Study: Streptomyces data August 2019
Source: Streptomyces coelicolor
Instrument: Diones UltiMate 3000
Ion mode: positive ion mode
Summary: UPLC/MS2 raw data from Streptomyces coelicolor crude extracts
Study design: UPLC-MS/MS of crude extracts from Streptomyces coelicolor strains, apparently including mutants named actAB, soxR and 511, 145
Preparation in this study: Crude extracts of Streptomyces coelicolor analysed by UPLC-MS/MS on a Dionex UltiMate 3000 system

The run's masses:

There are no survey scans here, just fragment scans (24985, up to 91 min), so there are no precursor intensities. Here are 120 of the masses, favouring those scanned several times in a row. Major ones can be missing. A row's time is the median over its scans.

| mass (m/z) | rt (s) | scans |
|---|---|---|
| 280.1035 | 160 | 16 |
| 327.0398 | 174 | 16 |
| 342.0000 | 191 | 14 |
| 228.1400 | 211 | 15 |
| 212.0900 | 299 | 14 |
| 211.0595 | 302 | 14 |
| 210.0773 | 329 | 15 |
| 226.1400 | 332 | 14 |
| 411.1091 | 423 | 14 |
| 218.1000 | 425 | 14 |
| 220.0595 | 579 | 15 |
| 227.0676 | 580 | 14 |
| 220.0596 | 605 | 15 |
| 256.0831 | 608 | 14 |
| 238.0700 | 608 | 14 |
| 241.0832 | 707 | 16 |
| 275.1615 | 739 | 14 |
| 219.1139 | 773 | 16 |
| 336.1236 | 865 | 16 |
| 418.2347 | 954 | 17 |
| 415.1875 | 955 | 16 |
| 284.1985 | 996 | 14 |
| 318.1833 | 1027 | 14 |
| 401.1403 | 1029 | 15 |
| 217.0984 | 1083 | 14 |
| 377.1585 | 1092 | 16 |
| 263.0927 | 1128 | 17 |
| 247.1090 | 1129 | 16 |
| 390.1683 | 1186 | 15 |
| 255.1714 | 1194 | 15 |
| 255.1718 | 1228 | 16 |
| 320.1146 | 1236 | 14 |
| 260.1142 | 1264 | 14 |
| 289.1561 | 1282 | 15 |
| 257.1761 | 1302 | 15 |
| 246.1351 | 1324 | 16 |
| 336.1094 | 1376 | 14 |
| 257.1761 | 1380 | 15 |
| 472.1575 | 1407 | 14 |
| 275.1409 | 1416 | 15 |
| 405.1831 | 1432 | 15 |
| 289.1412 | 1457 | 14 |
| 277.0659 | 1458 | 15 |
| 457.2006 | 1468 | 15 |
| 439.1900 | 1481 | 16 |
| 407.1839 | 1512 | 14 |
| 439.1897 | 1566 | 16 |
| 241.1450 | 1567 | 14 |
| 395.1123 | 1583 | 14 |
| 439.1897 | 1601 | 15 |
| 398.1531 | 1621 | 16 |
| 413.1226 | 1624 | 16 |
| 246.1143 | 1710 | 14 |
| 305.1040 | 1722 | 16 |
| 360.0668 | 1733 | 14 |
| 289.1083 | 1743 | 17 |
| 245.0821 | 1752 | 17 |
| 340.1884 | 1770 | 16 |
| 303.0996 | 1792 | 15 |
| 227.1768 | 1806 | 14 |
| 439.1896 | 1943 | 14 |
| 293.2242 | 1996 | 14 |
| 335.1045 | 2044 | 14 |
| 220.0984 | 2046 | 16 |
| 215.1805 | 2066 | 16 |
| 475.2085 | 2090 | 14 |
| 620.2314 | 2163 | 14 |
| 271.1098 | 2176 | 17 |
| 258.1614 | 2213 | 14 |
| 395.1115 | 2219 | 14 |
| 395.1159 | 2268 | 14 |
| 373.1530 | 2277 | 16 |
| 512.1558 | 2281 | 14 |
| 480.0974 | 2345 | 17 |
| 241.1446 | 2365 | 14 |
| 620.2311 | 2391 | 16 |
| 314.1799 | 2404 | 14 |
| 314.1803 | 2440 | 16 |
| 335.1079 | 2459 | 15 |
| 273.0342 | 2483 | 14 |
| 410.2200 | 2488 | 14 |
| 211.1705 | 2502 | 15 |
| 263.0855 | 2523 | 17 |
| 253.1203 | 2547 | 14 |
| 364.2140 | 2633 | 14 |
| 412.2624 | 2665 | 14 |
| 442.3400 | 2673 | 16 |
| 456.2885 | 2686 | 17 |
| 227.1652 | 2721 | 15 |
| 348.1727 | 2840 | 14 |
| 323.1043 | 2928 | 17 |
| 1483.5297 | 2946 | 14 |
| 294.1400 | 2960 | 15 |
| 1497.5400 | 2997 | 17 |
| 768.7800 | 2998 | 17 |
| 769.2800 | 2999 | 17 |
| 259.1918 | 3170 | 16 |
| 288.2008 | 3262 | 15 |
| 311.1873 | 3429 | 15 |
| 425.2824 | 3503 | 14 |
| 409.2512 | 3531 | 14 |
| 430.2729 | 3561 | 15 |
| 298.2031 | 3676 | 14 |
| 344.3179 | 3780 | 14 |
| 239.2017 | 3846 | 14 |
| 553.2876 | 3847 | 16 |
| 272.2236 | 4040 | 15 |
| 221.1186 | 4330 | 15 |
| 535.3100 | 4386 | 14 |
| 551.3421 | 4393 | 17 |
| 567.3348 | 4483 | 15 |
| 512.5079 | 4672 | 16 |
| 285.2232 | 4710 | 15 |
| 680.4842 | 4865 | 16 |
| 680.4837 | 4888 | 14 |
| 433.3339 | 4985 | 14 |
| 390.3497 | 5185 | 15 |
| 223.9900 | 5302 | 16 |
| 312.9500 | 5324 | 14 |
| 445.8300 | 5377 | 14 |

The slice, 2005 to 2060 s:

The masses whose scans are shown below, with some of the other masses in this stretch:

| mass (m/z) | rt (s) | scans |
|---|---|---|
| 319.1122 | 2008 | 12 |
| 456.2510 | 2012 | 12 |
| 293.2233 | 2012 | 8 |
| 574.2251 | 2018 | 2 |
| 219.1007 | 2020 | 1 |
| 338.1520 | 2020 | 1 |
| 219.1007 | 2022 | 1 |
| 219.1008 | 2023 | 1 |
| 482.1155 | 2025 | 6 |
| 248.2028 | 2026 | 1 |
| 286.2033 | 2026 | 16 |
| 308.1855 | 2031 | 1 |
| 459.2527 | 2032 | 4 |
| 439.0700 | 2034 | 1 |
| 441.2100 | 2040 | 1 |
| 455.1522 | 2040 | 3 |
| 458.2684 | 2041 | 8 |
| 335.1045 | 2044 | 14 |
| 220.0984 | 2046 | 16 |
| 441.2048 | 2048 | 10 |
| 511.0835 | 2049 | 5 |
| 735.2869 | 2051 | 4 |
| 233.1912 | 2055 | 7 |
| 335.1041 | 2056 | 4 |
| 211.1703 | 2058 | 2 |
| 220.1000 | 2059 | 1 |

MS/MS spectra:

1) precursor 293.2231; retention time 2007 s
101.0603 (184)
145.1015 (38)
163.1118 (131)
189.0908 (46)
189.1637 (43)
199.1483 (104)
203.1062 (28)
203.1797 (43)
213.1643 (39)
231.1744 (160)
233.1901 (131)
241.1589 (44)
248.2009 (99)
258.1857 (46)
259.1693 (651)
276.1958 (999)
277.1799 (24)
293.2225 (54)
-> Ion formula C17H29N2O2+; adduct and structure open.
Peak formulas, by exact mass:
  293.2225 = C17H29N2O2+ (precursor)
  276.1958 = C17H26NO2+
  258.1857 = C17H24NO+
  248.2009 = C16H26NO+
  233.1901 = C16H25O+
  231.1744 = C16H23O+
  203.1797 = C15H23+
  199.1483 = C15H19+
  189.1637 = C14H21+
  163.1118 = C11H15O+
  101.0603 = C5H9O2+

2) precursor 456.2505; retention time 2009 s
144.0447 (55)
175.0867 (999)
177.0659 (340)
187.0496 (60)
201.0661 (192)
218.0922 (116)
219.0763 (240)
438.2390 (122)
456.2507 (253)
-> Tentative composition C25H34N3O5+.
Peak formulas, by exact mass:
  456.2507 = C25H34N3O5+ (precursor)
  438.2390 = C25H32N3O4+
  219.0763 = C11H11N2O3+
  218.0922 = C11H12N3O2+
  201.0661 = C11H9N2O2+
  177.0659 = C9H9N2O2+
  175.0867 = C10H11N2O+
  144.0447 = C9H6NO+

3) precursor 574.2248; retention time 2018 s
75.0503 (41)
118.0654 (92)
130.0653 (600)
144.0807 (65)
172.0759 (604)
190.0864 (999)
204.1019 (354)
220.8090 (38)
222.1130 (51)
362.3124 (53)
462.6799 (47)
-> Small ions: 144.0807 C10H10N+, 130.0653 C9H8N+, 118.0654 C8H8N+. Possible markers: 130.0653 (indole methylene). Ranked ion formulas (unconfirmed): C36H32NO6+ 0.37; C22H37N3NaO13+ 0.13.

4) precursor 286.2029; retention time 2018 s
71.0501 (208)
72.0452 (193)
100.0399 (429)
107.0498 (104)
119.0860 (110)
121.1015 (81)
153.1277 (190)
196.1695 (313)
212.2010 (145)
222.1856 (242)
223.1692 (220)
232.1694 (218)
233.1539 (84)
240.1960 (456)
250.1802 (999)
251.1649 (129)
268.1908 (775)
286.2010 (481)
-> Ion formula C15H28NO4+; adduct and structure open.
Peak formulas, by exact mass:
  286.2010 = C15H28NO4+ (precursor)
  268.1908 = C15H26NO3+
  251.1649 = C15H23O3+
  250.1802 = C15H24NO2+
  240.1960 = C14H26NO2+
  233.1539 = C15H21O2+
  232.1694 = C15H22NO+
  223.1692 = C14H23O2+
  222.1856 = C14H24NO+
  212.2010 = C13H26NO+
  196.1695 = C12H22NO+
  153.1277 = C10H17O+
  121.1015 = C9H13+
  119.0860 = C9H11+
  107.0498 = C7H7O+
  100.0399 = C4H6NO2+
  72.0452 = C3H6NO+
  71.0501 = C4H7O+

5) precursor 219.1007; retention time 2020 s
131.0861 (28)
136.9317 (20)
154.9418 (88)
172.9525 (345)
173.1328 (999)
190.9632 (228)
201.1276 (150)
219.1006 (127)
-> Likely inorganic or metal-containing ion. This scan alone may not settle the call.

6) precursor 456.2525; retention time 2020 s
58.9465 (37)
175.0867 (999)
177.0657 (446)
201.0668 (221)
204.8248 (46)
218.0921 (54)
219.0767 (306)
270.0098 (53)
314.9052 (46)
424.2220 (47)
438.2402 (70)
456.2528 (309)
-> Tentative composition C25H34N3O5+.
Peak formulas, by exact mass:
  456.2528 = C25H34N3O5+ (precursor)
  438.2402 = C25H32N3O4+
  424.2220 = C24H30N3O4+
  219.0767 = C11H11N2O3+
  218.0921 = C11H12N3O2+
  201.0668 = C11H9N2O2+
  177.0657 = C9H9N2O2+
  175.0867 = C10H11N2O+

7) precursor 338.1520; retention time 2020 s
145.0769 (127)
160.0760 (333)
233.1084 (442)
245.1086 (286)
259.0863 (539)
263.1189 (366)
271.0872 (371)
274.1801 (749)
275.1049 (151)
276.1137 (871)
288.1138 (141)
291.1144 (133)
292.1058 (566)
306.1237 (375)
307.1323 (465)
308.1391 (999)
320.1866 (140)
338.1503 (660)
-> Tentative composition C19H20N3O3+.
Peak formulas, by exact mass:
  338.1503 = C19H20N3O3+ (precursor)
  308.1391 = C18H18N3O2+
  307.1323 = C18H17N3O2+•
  306.1237 = C18H16N3O2+
  291.1144 = C18H15N2O2+
  288.1138 = C18H14N3O+
  276.1137 = C17H14N3O+
  275.1049 = C17H13N3O+•
  271.0872 = C18H11N2O+
  263.1189 = C17H15N2O+
  259.0863 = C17H11N2O+
  245.1086 = C17H13N2+
  233.1084 = C16H13N2+
  160.0760 = C10H10NO+
  145.0769 = C9H9N2+

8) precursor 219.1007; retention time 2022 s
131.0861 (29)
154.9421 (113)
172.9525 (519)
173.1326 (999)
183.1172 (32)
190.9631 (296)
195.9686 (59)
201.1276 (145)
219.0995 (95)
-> Likely inorganic or metal-containing ion. This scan alone may not settle the call.

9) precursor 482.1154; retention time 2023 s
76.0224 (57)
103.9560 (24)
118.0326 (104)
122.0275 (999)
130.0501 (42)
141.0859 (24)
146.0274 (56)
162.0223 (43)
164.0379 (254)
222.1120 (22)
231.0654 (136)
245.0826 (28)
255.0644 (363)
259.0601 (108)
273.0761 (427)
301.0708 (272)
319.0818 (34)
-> Likely formula C21H23NO10S ([M+H]+, ion C21H24NO10S+).
Ranked candidates for C21H23NO10S [M+H]+:
  CC(=O)NC(CSC12CC(CC(=O)O)OC(C)C1(O)C(=O)c1c(O)cccc1C2=O)C(=O)O: 0.19
  none of these: 0.81
Peak formulas, by exact mass:
  273.0761 = C15H13O5+
  259.0601 = C14H11O5+
  255.0644 = C15H11O4+
  231.0654 = C13H11O4+
  164.0379 = C5H10NO3S+
  162.0223 = C5H8NO3S+
  146.0274 = C5H8NO2S+
  130.0501 = C5H8NO3+
  122.0275 = C3H8NO2S+
  118.0326 = C4H8NOS+
  76.0224 = C2H6NS+

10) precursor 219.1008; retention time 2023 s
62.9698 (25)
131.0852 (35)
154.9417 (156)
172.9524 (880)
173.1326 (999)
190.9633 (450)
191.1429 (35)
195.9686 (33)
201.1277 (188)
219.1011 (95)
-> Likely inorganic or metal-containing ion. This scan alone may not settle the call.

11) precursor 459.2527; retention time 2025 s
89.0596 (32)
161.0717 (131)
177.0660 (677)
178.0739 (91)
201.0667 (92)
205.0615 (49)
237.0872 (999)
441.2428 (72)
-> Ranked ion formulas (unconfirmed): C25H35N2O6+ 0.55. The first would be C25H34N2O6 as [M+H]+. Assuming C25H35N2O6+: assigned product ions: 237.0872 C11H13N2O4+, 205.0615 C10H9N2O3+, 201.0667 C11H9N2O2+, 177.0660 C9H9N2O2+, 161.0717 C9H9N2O+.

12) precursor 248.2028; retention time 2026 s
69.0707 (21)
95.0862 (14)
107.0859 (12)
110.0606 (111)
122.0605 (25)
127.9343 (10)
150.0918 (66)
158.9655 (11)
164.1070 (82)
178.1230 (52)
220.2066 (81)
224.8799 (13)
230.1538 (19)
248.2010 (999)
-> The ion is best explained as C16H26NO+.
Peak formulas, by exact mass:
  248.2010 = C16H26NO+ (precursor)
  220.2066 = C15H26N+
  178.1230 = C11H16NO+
  164.1070 = C10H14NO+
  150.0918 = C9H12NO+
  122.0605 = C7H8NO+
  110.0606 = C6H8NO+
  107.0859 = C8H11+
  95.0862 = C7H11+
  69.0707 = C5H9+

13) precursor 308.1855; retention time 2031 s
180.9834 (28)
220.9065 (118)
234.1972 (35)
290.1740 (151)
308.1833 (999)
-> Tentative composition C15H27NNaO4+.
Peak formulas, by exact mass:
  308.1833 = C15H27NNaO4+ (precursor)
  290.1740 = C15H25NNaO3+

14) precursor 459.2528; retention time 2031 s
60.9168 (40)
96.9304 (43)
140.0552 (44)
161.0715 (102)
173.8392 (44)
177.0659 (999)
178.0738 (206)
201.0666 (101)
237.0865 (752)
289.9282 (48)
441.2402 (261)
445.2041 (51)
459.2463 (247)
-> Mass differences fit H2O to 441.2402. Ranked ion formulas (unconfirmed): C25H35N2O6+ 0.47.

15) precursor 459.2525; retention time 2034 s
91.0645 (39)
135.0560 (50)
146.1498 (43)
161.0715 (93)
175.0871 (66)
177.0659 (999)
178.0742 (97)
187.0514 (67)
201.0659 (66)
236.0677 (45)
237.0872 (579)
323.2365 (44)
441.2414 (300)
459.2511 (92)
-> Mass differences fit H2O to 441.2414. Ranked ion formulas (unconfirmed): C25H35N2O6+ 0.53. The first would be C25H34N2O6 as [M+H]+. Assuming C25H35N2O6+: peaks explained: 441.2414 C25H33N2O5+, 323.2365 C23H31O+, 237.0872 C11H13N2O4+, 201.0659 C11H9N2O2+, 187.0514 C10H7N2O2+, 177.0659 C9H9N2O2+, 175.0871 C10H11N2O+, 161.0715 C9H9N2O+, 135.0560 C7H7N2O+.

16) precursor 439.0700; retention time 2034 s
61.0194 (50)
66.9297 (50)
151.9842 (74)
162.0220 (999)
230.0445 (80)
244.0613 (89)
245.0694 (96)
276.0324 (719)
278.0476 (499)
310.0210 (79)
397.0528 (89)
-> Ranked ion formulas (unconfirmed): C18H14F3N4O4S+ 0.29.

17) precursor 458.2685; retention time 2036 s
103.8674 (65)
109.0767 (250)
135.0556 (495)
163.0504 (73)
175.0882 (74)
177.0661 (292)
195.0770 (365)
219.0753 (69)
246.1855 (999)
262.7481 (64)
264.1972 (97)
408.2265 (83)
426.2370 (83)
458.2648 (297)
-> Likely formula C25H35N3O5 ([M+H]+, ion C25H36N3O5+).
Peak formulas, by exact mass:
  458.2648 = C25H36N3O5+ (precursor)
  264.1972 = C16H26NO2+
  246.1855 = C16H24NO+
  195.0770 = C9H11N2O3+
  177.0661 = C9H9N2O2+
  163.0504 = C8H7N2O2+
  135.0556 = C7H7N2O+
  109.0767 = C6H9N2+

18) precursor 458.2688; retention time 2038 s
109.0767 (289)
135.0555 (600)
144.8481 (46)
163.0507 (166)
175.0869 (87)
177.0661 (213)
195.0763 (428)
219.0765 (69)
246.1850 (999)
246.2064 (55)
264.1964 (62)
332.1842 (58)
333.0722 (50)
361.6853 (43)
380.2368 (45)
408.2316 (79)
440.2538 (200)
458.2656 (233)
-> Likely formula C25H35N3O5 ([M+H]+, ion C25H36N3O5+).
Peak formulas, by exact mass:
  458.2656 = C25H36N3O5+ (precursor)
  440.2538 = C25H34N3O4+
  408.2316 = C24H30N3O3+
  264.1964 = C16H26NO2+
  246.2064 = C13H28NO3+
  246.1850 = C16H24NO+
  219.0765 = C11H11N2O3+
  195.0763 = C9H11N2O3+
  177.0661 = C9H9N2O2+
  175.0869 = C10H11N2O+
  163.0507 = C8H7N2O2+
  135.0555 = C7H7N2O+
  109.0767 = C6H9N2+

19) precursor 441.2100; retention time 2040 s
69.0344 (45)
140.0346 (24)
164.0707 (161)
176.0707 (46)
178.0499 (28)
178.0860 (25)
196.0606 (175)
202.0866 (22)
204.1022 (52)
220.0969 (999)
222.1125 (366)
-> Ranked ion formulas (unconfirmed): C17H33N2O11+ 0.38.

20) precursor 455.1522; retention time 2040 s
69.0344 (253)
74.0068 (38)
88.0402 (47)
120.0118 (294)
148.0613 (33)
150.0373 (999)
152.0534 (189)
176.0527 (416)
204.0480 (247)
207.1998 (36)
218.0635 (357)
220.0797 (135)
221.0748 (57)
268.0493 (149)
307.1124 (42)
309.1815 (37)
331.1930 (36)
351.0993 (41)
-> Small ions: 69.0344 C4H5O+. Ranked ion formulas (unconfirmed): C20H27N2O8S+ 0.10.

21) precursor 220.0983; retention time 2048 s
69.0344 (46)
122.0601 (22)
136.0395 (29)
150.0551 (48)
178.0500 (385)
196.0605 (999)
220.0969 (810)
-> Tentative composition C12H14NO3+.

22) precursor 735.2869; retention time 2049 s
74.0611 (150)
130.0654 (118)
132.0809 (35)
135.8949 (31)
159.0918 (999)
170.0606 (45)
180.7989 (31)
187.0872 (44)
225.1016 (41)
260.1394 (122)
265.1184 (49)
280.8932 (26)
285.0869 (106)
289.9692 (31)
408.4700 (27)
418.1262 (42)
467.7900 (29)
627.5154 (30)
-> Small ions: 159.0918 C10H11N2+, 130.0654 C9H8N+, 74.0611 C3H8NO+. Possible markers: 159.0918 (tryptophan immonium).

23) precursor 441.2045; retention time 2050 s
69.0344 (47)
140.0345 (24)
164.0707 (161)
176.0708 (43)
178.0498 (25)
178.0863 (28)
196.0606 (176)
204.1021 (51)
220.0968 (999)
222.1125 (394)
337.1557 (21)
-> Tentative composition C24H29N2O6+.
Peak formulas, by exact mass:
  222.1125 = C12H16NO3+
  220.0968 = C12H14NO3+
  204.1021 = C12H14NO2+
  196.0606 = C9H10NO4+
  176.0708 = C10H10NO2+
  164.0707 = C9H10NO2+
  69.0344 = C4H5O+

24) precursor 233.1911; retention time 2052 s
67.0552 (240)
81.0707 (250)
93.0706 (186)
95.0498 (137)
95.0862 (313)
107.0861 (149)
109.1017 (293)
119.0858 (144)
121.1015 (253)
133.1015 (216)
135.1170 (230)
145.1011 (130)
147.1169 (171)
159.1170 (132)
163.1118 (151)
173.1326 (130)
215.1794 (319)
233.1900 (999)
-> Ion formula C16H25O+; adduct and structure open.
Peak formulas, by exact mass:
  233.1900 = C16H25O+ (precursor)
  215.1794 = C16H23+
  173.1326 = C13H17+
  163.1118 = C11H15O+
  159.1170 = C12H15+
  147.1169 = C11H15+
  145.1011 = C11H13+
  135.1170 = C10H15+
  133.1015 = C10H13+
  121.1015 = C9H13+
  119.0858 = C9H11+
  109.1017 = C8H13+
  107.0861 = C8H11+
  95.0862 = C7H11+
  95.0498 = C6H7O+
  93.0706 = C7H9+
  81.0707 = C6H9+
  67.0552 = C5H7+

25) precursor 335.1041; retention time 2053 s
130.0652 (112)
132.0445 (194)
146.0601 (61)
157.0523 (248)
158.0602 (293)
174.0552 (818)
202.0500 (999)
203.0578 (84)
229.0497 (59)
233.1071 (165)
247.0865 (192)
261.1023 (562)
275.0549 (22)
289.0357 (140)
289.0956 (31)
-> Likely formula C19H14N2O4 ([M+H]+, ion C19H15N2O4+).
Ranked candidates for C19H14N2O4 [M+H]+:
  3-[2-(1H-indol-3-yloxy)-2-oxoethyl]indole-3-carboxylic acid, O=C(CC1(C(=O)O)C=Nc2ccccc21)Oc1c[nH]c2ccccc12: 0.06
  bis(1H-indol-3-yl) propanedioate, O=C(CC(=O)Oc1c[nH]c2ccccc12)Oc1c[nH]c2ccccc12: 0.06
  none of these: 0.88
Peak formulas, by exact mass:
  261.1023 = C17H13N2O+
  247.0865 = C16H11N2O+
  233.1071 = C16H13N2+
  229.0497 = C13H9O4+
  202.0500 = C11H8NO3+
  174.0552 = C10H8NO2+
  158.0602 = C10H8NO+
  157.0523 = C10H7NO+•
  146.0601 = C9H8NO+
  132.0445 = C8H6NO+
  130.0652 = C9H8N+

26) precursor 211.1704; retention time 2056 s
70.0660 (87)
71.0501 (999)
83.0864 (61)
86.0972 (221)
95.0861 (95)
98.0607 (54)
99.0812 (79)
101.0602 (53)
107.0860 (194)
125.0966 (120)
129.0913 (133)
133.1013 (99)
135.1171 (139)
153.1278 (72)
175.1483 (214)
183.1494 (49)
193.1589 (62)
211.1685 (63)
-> Level 4: C13H23O2+.
Peak formulas, by exact mass:
  211.1685 = C13H23O2+ (precursor)
  193.1589 = C13H21O+
  175.1483 = C13H19+
  153.1278 = C10H17O+
  135.1171 = C10H15+
  133.1013 = C10H13+
  129.0913 = C7H13O2+
  125.0966 = C8H13O+
  107.0860 = C8H11+
  101.0602 = C5H9O2+
  99.0812 = C6H11O+
  95.0861 = C7H11+
  83.0864 = C6H11+
  71.0501 = C4H7O+

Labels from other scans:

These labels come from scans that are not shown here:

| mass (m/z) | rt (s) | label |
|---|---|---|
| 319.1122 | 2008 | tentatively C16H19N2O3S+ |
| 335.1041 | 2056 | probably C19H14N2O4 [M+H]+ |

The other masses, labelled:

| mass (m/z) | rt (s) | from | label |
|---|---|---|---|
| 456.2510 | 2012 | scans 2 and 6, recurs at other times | tentatively C25H34N3O5+ (perhaps background, or a peak's tail) |
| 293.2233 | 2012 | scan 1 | C17H29N2O2+ |
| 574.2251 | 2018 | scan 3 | unassigned |
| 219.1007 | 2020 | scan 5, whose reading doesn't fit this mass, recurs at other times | unassigned (perhaps background, or a peak's tail) |
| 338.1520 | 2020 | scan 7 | tentatively C19H20N3O3+ |
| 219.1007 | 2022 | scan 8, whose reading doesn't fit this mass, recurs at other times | unassigned (perhaps background, or a peak's tail) |
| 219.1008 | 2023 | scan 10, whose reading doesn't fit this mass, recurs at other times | unassigned (perhaps background, or a peak's tail) |
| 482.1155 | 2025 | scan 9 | probably C21H23NO10S [M+H]+ |
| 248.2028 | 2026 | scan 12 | C16H26NO+ |
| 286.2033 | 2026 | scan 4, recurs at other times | C15H28NO4+ (perhaps background, or a peak's tail) |
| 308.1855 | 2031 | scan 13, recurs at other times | tentatively C15H27NNaO4+ (perhaps background, or a peak's tail) |
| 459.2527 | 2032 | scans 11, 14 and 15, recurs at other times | unassigned (perhaps background, or a peak's tail) |
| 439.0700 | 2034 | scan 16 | unassigned |
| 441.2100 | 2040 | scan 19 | unassigned |
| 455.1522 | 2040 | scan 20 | unassigned |
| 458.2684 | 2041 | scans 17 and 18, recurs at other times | probably C25H35N3O5 [M+H]+ (perhaps background, or a peak's tail) |
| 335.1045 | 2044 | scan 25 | probably C19H14N2O4 [M+H]+ |
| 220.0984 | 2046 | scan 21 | tentatively C12H14NO3+ |
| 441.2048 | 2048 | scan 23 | tentatively C24H29N2O6+ |
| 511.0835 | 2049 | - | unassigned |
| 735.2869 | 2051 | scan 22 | unassigned |
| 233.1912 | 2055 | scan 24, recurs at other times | C16H25O+ (perhaps background, or a peak's tail) |
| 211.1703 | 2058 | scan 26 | C13H23O2+ |
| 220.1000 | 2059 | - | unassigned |